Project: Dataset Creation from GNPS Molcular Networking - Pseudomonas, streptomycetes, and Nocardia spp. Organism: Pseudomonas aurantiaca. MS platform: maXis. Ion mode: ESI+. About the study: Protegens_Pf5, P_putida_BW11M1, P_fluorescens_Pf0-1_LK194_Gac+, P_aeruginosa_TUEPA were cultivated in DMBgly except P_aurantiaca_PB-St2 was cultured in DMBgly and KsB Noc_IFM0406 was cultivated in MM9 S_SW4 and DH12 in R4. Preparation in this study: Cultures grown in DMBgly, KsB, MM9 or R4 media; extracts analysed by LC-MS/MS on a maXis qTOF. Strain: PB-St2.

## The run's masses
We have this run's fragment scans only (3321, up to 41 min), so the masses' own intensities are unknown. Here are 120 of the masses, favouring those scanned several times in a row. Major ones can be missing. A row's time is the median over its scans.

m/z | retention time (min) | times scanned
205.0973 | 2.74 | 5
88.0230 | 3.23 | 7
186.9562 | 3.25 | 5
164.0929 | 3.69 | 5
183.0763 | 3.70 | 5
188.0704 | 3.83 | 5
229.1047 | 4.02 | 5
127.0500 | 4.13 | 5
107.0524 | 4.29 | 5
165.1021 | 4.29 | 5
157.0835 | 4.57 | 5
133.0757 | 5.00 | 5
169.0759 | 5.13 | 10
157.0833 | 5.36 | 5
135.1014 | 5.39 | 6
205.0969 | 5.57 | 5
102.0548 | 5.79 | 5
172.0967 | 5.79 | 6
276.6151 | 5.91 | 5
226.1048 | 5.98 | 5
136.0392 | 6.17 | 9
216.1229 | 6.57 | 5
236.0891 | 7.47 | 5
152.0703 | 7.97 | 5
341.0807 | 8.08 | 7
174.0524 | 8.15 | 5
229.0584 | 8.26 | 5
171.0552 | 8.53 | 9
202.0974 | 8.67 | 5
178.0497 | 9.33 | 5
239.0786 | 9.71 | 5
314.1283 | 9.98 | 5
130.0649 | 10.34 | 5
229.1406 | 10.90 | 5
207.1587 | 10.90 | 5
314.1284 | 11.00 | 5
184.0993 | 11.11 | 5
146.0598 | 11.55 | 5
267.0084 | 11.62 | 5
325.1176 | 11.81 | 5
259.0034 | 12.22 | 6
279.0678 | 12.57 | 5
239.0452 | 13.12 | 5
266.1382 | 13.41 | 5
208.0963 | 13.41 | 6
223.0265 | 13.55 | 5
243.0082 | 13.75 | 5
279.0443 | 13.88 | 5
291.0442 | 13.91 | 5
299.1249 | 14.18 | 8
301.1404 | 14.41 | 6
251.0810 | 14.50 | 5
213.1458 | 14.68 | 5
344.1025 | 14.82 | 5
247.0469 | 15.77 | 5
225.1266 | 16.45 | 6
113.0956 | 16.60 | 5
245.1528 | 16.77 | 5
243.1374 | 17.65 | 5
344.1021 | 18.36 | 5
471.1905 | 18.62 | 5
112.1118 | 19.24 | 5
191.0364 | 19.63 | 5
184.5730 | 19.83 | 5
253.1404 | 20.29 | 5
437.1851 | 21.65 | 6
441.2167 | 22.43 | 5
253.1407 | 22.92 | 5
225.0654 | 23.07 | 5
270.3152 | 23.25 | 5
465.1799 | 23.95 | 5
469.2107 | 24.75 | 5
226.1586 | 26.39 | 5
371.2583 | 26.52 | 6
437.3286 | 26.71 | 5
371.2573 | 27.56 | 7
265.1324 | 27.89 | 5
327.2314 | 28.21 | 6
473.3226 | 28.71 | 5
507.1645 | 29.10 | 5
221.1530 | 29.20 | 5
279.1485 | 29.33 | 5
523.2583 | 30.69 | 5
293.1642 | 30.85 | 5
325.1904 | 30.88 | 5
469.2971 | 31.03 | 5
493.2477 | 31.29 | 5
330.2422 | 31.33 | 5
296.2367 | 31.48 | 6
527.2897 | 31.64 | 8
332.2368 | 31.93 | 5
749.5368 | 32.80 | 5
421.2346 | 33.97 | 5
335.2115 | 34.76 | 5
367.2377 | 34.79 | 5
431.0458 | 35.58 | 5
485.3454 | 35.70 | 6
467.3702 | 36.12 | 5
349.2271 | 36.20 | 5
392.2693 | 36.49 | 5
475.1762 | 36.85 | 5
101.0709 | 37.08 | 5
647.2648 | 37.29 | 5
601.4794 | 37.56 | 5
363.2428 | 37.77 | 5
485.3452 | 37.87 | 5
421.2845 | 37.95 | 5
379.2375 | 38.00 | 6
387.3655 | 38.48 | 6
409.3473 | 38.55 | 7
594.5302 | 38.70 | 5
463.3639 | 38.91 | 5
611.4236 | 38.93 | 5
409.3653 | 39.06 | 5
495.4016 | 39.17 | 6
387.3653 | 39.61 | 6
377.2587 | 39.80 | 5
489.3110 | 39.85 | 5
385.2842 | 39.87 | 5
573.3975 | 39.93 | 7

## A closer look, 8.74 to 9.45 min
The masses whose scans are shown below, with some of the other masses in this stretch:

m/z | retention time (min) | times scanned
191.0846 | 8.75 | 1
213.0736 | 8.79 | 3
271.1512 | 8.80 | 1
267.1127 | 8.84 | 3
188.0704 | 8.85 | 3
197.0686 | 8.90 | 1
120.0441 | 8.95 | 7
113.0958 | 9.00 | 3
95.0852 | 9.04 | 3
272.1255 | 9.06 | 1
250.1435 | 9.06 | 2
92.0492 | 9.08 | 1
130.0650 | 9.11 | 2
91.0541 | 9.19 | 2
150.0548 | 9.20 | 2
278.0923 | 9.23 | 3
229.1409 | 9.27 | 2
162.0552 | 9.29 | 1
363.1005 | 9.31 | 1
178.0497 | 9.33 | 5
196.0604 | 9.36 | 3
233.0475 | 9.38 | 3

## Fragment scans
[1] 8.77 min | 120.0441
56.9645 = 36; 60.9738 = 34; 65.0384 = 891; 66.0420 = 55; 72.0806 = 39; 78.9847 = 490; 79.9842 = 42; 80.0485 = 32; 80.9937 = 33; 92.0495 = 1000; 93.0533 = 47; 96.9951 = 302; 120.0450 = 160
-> The ion is C7H6NO+.
Peak assignments: 65.0384 = C5H5+; 92.0495 = C6H6N+; 120.0450 = precursor

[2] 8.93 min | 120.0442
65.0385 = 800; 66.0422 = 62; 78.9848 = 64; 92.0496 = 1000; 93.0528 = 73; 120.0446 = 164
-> The ion is C7H6NO+.
Peak assignments: 65.0385 = C5H5+; 92.0496 = C6H6N+; 120.0446 = precursor

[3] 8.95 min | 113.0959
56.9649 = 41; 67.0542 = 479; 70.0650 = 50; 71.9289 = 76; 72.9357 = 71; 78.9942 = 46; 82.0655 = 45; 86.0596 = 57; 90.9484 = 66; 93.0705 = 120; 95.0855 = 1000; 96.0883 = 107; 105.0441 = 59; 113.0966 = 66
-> Likely formula C7H12O ([M+H]+, ion C7H13O+).
Peak assignments: 67.0542 = C5H7+; 95.0855 = C7H11+; 113.0966 = precursor

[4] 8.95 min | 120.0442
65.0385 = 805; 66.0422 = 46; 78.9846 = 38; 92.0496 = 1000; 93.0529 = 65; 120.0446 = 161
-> The ion is C7H6NO+.
Peak assignments: 65.0385 = C5H5+; 92.0496 = C6H6N+; 120.0446 = precursor

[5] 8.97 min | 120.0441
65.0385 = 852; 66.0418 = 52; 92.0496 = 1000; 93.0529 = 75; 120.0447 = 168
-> The ion is C7H6NO+.
Peak assignments: 65.0385 = C5H5+; 92.0496 = C6H6N+; 120.0447 = precursor

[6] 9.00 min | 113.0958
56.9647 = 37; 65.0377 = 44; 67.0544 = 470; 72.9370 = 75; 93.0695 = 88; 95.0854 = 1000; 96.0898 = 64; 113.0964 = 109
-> Likely formula C7H12O ([M+H]+, ion C7H13O+).
Peak assignments: 65.0377 = C5H5+; 67.0544 = C5H7+; 95.0854 = C7H11+; 113.0964 = precursor

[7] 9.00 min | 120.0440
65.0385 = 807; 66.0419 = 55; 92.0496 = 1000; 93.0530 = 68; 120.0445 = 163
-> The ion is C7H6NO+.
Peak assignments: 65.0385 = C5H5+; 92.0496 = C6H6N+; 120.0445 = precursor

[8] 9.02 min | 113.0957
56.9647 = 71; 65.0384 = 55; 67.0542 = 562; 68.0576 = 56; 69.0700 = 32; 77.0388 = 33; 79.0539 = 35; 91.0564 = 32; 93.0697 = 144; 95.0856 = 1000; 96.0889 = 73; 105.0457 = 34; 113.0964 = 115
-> Likely formula C7H12O ([M+H]+, ion C7H13O+).
Peak assignments: 65.0384 = C5H5+; 67.0542 = C5H7+; 95.0856 = C7H11+; 113.0964 = precursor

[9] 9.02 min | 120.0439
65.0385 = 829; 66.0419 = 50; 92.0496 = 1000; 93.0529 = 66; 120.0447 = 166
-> The ion is C7H6NO+.
Peak assignments: 65.0385 = C5H5+; 92.0496 = C6H6N+; 120.0447 = precursor

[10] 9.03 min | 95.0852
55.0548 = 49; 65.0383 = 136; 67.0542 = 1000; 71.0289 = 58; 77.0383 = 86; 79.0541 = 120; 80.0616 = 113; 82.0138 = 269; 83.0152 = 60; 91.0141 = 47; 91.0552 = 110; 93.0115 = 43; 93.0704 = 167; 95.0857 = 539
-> Elutes with scan 3, and together they fit one molecule, C7H12O, as [M+H]+ there and [M+H-H2O]+ here. That would make the ion C7H11+.
Peak assignments: 55.0548 = C4H7+; 65.0383 = C5H5+; 67.0542 = C5H7+; 79.0541 = C6H7+; 95.0857 = precursor

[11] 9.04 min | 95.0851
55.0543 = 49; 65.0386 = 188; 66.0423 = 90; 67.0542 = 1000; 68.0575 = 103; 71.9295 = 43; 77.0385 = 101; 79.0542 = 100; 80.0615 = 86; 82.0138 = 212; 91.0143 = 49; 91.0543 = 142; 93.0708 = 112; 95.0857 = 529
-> Appears at about the same time as scan 3, and together they fit one molecule, C7H12O, as [M+H]+ there and [M+H-H2O]+ here. That would make the ion C7H11+.
Peak assignments: 55.0543 = C4H7+; 65.0386 = C5H5+; 67.0542 = C5H7+; 79.0542 = C6H7+; 95.0857 = precursor

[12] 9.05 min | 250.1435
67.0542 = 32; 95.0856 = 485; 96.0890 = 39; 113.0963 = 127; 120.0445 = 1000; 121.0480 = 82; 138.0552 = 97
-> The ion is C14H20NO3+. Likely class: Benzene and substituted derivatives.
Peak assignments: 95.0856 = C7H11+; 113.0963 = C7H13O+; 120.0445 = C7H6NO+; 138.0552 = C7H8NO2+

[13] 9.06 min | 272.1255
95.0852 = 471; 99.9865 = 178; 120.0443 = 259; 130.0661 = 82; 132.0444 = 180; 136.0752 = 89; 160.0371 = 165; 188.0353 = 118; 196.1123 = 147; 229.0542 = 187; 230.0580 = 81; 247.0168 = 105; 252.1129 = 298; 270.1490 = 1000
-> The ion is C14H19NNaO3+. Another ion of the same compound would help confirm this. Some main peaks are unassigned, so the spectrum may be mixed.

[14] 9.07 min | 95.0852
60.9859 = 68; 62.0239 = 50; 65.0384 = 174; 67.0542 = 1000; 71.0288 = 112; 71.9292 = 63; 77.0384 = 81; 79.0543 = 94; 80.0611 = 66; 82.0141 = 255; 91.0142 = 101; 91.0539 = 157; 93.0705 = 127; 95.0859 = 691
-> Elutes with scan 3, and the two masses fit one molecule, C7H12O, as [M+H]+ there and [M+H-H2O]+ here. That would make the ion C7H11+.
Peak assignments: 65.0384 = C5H5+; 67.0542 = C5H7+; 79.0543 = C6H7+; 95.0859 = precursor

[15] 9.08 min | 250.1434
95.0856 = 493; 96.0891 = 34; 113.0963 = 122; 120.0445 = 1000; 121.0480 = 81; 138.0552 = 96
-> The ion is C14H20NO3+. Likely class: Benzene and substituted derivatives.
Peak assignments: 95.0856 = C7H11+; 113.0963 = C7H13O+; 120.0445 = C7H6NO+; 138.0552 = C7H8NO2+

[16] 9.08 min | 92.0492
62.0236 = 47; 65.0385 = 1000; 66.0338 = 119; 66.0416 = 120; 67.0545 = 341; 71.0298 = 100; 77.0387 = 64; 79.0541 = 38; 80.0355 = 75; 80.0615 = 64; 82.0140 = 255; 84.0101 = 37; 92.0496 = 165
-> Likely formula C6H5N ([M+H]+, ion C6H6N+).
Peak assignments: 65.0385 = C5H5+; 66.0338 = C4H4N+; 92.0496 = precursor

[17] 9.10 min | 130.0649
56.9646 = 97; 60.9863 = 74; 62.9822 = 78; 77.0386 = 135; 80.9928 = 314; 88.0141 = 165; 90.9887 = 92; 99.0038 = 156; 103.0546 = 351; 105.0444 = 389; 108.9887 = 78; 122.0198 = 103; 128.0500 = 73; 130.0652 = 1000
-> Likely formula C9H7N ([M+H]+, ion C9H8N+).

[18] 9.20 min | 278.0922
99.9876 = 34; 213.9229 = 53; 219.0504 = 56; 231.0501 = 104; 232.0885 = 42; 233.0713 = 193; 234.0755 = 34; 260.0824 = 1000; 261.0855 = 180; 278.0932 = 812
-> [M+H]+ of C16H11N3O2, probably Indirubin-3'-monoxime, O=Nc1c(-c2c(O)[nH]c3ccccc23)[nH]c2ccccc12. Likely class: Indoles and derivatives.
Ranked candidates for C16H11N3O2 [M+H]+: Indirubin-3'-monoxime, O=Nc1c(-c2c(O)[nH]c3ccccc23)[nH]c2ccccc12 (0.73); 3-(5-amino-2-hydroxy-1H-indol-3-yl)indol-2-one, Nc1ccc2[nH]c(O)c(C3=c4ccccc4=NC3=O)c2c1 (0.08); not listed (0.19)
Peak assignments: 232.0885 = C15H10N3+; 233.0713 = C15H9N2O+; 260.0824 = C16H10N3O+; 278.0932 = precursor

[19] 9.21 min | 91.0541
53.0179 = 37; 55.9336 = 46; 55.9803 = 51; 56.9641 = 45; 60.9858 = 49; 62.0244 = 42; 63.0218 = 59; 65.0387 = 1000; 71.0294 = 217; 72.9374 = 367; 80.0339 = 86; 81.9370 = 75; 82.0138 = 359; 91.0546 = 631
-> Tentative composition C7H7+.
Peak assignments: 65.0387 = C5H5+; 91.0546 = precursor

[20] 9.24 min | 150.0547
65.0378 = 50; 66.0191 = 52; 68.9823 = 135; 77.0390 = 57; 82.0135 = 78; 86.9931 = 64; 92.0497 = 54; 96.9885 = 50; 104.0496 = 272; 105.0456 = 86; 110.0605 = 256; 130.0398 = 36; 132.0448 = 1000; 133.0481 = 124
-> Likely formula C8H7NO2 ([M+H]+, ion C8H8NO2+).
Peak assignments: 65.0378 = C5H5+; 77.0390 = C6H5+; 92.0497 = C6H6N+; 104.0496 = C7H6N+; 132.0448 = C8H6NO+

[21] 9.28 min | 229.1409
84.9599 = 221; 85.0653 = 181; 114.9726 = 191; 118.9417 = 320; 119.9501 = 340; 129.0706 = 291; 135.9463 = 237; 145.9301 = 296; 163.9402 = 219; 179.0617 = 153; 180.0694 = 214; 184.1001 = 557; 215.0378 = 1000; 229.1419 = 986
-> Unknown.

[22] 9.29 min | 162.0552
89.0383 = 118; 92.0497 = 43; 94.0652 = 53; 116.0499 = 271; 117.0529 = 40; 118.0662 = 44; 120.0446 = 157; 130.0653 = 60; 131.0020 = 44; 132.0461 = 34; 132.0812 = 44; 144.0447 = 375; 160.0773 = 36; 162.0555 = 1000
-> Likely formula C9H7NO2 ([M+H]+, ion C9H8NO2+). Likely class: Quinolines and derivatives.
Peak assignments: 89.0383 = C7H5+; 92.0497 = C6H6N+; 116.0499 = C8H6N+; 118.0662 = C8H8N+; 120.0446 = C7H6NO+; 144.0447 = C9H6NO+; 162.0555 = precursor

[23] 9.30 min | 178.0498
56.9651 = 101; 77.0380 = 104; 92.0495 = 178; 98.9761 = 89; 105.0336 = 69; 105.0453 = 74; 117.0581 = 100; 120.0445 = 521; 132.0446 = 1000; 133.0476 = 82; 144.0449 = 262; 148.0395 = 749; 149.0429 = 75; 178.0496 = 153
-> Likely formula C9H7NO3 ([M+H]+, ion C9H8NO3+).
Peak assignments: 77.0380 = C6H5+; 92.0495 = C6H6N+; 105.0336 = C7H5O+; 120.0445 = C7H6NO+; 132.0446 = C8H6NO+; 148.0395 = C8H6NO2+; 178.0496 = precursor

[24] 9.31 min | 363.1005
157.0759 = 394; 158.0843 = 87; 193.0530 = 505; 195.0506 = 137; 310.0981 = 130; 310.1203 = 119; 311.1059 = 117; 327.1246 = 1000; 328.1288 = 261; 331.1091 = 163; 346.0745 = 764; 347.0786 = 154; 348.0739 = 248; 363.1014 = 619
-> Likely formula C20H15ClN4O ([M+H]+, ion C20H16ClN4O+).
Ranked candidates for C20H15ClN4O [M+H]+: N=C(N)c1cc2nc(-c3cccc(-c4ccccc4)c3O)[nH]c2cc1Cl (0.38); not listed (0.62)
Peak assignments: 157.0759 = C10H9N2+; 193.0530 = C10H10ClN2+; 310.0981 = C17H15ClN4+•; 310.1203 = C20H14N4+•; 327.1246 = C20H15N4O+; 346.0745 = C20H13ClN3O+; 363.1014 = precursor

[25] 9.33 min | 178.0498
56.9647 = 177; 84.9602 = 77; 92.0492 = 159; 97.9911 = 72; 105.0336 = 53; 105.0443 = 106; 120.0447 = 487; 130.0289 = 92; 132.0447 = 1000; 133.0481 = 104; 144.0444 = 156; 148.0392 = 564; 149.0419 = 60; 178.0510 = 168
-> Likely formula C9H7NO3 ([M+H]+, ion C9H8NO3+).
Peak assignments: 92.0492 = C6H6N+; 105.0336 = C7H5O+; 120.0447 = C7H6NO+; 132.0447 = C8H6NO+; 148.0392 = C8H6NO2+; 178.0510 = precursor

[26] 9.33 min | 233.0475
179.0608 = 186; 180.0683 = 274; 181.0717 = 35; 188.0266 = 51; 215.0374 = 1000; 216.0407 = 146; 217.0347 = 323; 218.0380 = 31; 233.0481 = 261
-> Likely formula C12H9ClN2O ([M+H]+, ion C12H10ClN2O+).
Ranked candidates for C12H9ClN2O [M+H]+: OCc1nccc2c1[nH]c1ccc(Cl)cc12 (in silico) (0.06); OCc1nccc2c1[nH]c1c(Cl)cccc12 (in silico) (0.05); not listed (0.89)
Peak assignments: 179.0608 = C12H7N2+; 180.0683 = C12H8N2+•; 188.0266 = C11H7ClN+; 215.0374 = C12H8ClN2+; 233.0481 = precursor

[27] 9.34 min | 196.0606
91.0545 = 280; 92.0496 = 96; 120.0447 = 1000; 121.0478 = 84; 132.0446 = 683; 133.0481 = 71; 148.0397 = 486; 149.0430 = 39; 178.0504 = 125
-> Likely formula C9H9NO4 ([M+H]+, ion C9H10NO4+). Likely class: Benzene and substituted derivatives.
Ranked candidates for C9H9NO4 [M+H]+: 2-[(2-hydroxyacetyl)amino]benzoic acid, O=C(CO)Nc1ccccc1C(=O)O (in silico) (0.18); not listed (0.82)
Peak assignments: 91.0545 = C7H7+; 92.0496 = C6H6N+; 120.0447 = C7H6NO+; 132.0446 = C8H6NO+; 148.0397 = C8H6NO2+; 178.0504 = C9H8NO3+

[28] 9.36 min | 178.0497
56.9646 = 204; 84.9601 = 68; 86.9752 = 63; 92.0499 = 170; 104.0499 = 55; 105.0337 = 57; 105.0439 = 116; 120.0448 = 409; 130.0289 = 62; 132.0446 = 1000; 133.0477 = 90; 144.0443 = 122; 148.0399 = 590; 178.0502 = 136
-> Appears at about the same time as scan 27, and the two masses fit one molecule, C9H9NO4, as [M+H]+ there and [M+H-H2O]+ here. So this ion is probably C9H8NO3+.
Peak assignments: 92.0499 = C6H6N+; 104.0499 = C7H6N+; 105.0337 = C7H5O+; 120.0448 = C7H6NO+; 132.0446 = C8H6NO+; 148.0399 = C8H6NO2+; 178.0502 = precursor

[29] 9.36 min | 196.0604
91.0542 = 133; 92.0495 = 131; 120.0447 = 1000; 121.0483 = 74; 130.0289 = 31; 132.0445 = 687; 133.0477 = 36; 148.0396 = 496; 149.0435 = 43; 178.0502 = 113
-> Likely formula C9H9NO4 ([M+H]+, ion C9H10NO4+). Likely class: Benzene and substituted derivatives.
Ranked candidates for C9H9NO4 [M+H]+: 2-[(2-hydroxyacetyl)amino]benzoic acid, O=C(CO)Nc1ccccc1C(=O)O (in silico) (0.18); not listed (0.82)
Peak assignments: 91.0542 = C7H7+; 92.0495 = C6H6N+; 120.0447 = C7H6NO+; 132.0445 = C8H6NO+; 148.0396 = C8H6NO2+; 178.0502 = C9H8NO3+

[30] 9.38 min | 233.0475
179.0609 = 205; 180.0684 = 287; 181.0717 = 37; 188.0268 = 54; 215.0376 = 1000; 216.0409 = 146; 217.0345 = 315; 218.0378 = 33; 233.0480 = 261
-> Likely formula C12H9ClN2O ([M+H]+, ion C12H10ClN2O+).
Ranked candidates for C12H9ClN2O [M+H]+: OCc1nccc2c1[nH]c1ccc(Cl)cc12 (in silico) (0.06); OCc1nccc2c1[nH]c1c(Cl)cccc12 (in silico) (0.05); not listed (0.89)
Peak assignments: 179.0609 = C12H7N2+; 180.0684 = C12H8N2+•; 188.0268 = C11H7ClN+; 215.0376 = C12H8ClN2+; 233.0480 = precursor

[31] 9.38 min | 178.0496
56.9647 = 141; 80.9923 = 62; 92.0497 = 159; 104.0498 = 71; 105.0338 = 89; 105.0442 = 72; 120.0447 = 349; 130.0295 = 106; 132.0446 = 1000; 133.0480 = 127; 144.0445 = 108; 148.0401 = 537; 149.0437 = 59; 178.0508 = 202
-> Elutes with scan 27, and the two masses fit one molecule, C9H9NO4, as [M+H]+ there and [M+H-H2O]+ here. That would make the ion C9H8NO3+.
Peak assignments: 92.0497 = C6H6N+; 104.0498 = C7H6N+; 105.0338 = C7H5O+; 120.0447 = C7H6NO+; 132.0446 = C8H6NO+; 148.0401 = C8H6NO2+; 178.0508 = precursor

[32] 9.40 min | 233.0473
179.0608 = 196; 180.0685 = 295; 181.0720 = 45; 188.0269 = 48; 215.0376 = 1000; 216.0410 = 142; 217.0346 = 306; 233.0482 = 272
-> Likely formula C12H9ClN2O ([M+H]+, ion C12H10ClN2O+).
Ranked candidates for C12H9ClN2O [M+H]+: OCc1nccc2c1[nH]c1ccc(Cl)cc12 (in silico) (0.06); OCc1nccc2c1[nH]c1c(Cl)cccc12 (in silico) (0.05); not listed (0.89)
Peak assignments: 179.0608 = C12H7N2+; 180.0685 = C12H8N2+•; 188.0269 = C11H7ClN+; 215.0376 = C12H8ClN2+; 233.0482 = precursor

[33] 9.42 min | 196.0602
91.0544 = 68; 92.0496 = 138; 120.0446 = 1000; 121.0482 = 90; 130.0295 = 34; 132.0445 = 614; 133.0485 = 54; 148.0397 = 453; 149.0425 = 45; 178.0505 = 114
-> Likely formula C9H9NO4 ([M+H]+, ion C9H10NO4+). Likely class: Benzene and substituted derivatives.
Ranked candidates for C9H9NO4 [M+H]+: 2-[(2-hydroxyacetyl)amino]benzoic acid, O=C(CO)Nc1ccccc1C(=O)O (in silico) (0.18); not listed (0.82)
Peak assignments: 91.0544 = C7H7+; 92.0496 = C6H6N+; 120.0446 = C7H6NO+; 132.0445 = C8H6NO+; 148.0397 = C8H6NO2+; 178.0505 = C9H8NO3+

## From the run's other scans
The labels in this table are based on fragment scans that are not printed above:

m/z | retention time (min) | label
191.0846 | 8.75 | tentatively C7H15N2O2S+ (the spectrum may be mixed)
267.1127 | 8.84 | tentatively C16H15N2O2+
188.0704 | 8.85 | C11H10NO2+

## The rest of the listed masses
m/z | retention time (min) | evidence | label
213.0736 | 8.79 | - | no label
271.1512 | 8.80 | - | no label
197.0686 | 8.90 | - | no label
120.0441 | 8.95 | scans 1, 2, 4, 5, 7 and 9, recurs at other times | C7H6NO+ (perhaps background, or a peak's tail)
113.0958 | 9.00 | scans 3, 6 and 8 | probably C7H12O [M+H]+
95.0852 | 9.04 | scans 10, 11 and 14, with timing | probably [M+H-H2O]+ of the molecule that gives 113.0958 (C7H12O)
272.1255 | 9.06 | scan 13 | probably C14H19NNaO3+ (the spectrum may be mixed)
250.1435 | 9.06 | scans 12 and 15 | C14H20NO3+
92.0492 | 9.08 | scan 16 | probably C6H5N [M+H]+
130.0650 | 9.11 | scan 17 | probably C9H7N [M+H]+
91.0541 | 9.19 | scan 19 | tentatively C7H7+
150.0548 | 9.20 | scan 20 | probably C8H7NO2 [M+H]+
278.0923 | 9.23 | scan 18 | likely Indirubin-3'-monoxime, C16H11N3O2 [M+H]+
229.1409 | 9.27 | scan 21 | no label
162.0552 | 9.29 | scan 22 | probably C9H7NO2 [M+H]+
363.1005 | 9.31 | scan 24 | probably C20H15ClN4O [M+H]+
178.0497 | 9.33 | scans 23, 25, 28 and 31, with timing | probably [M+H-H2O]+ of the molecule that gives 196.0604 (C9H9NO4)
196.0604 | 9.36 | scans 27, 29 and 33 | probably C9H9NO4 [M+H]+
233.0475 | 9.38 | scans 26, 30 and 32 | probably C12H9ClN2O [M+H]+

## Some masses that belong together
- At 9.00 min, 2 masses probably come from one molecule, C7H12O: 113.0958 [M+H]+ and 95.0852 [M+H-H2O]+.
- At 9.36 min, 2 masses probably come from one molecule, C9H9NO4: 196.0604 [M+H]+ and 178.0497 [M+H-H2O]+.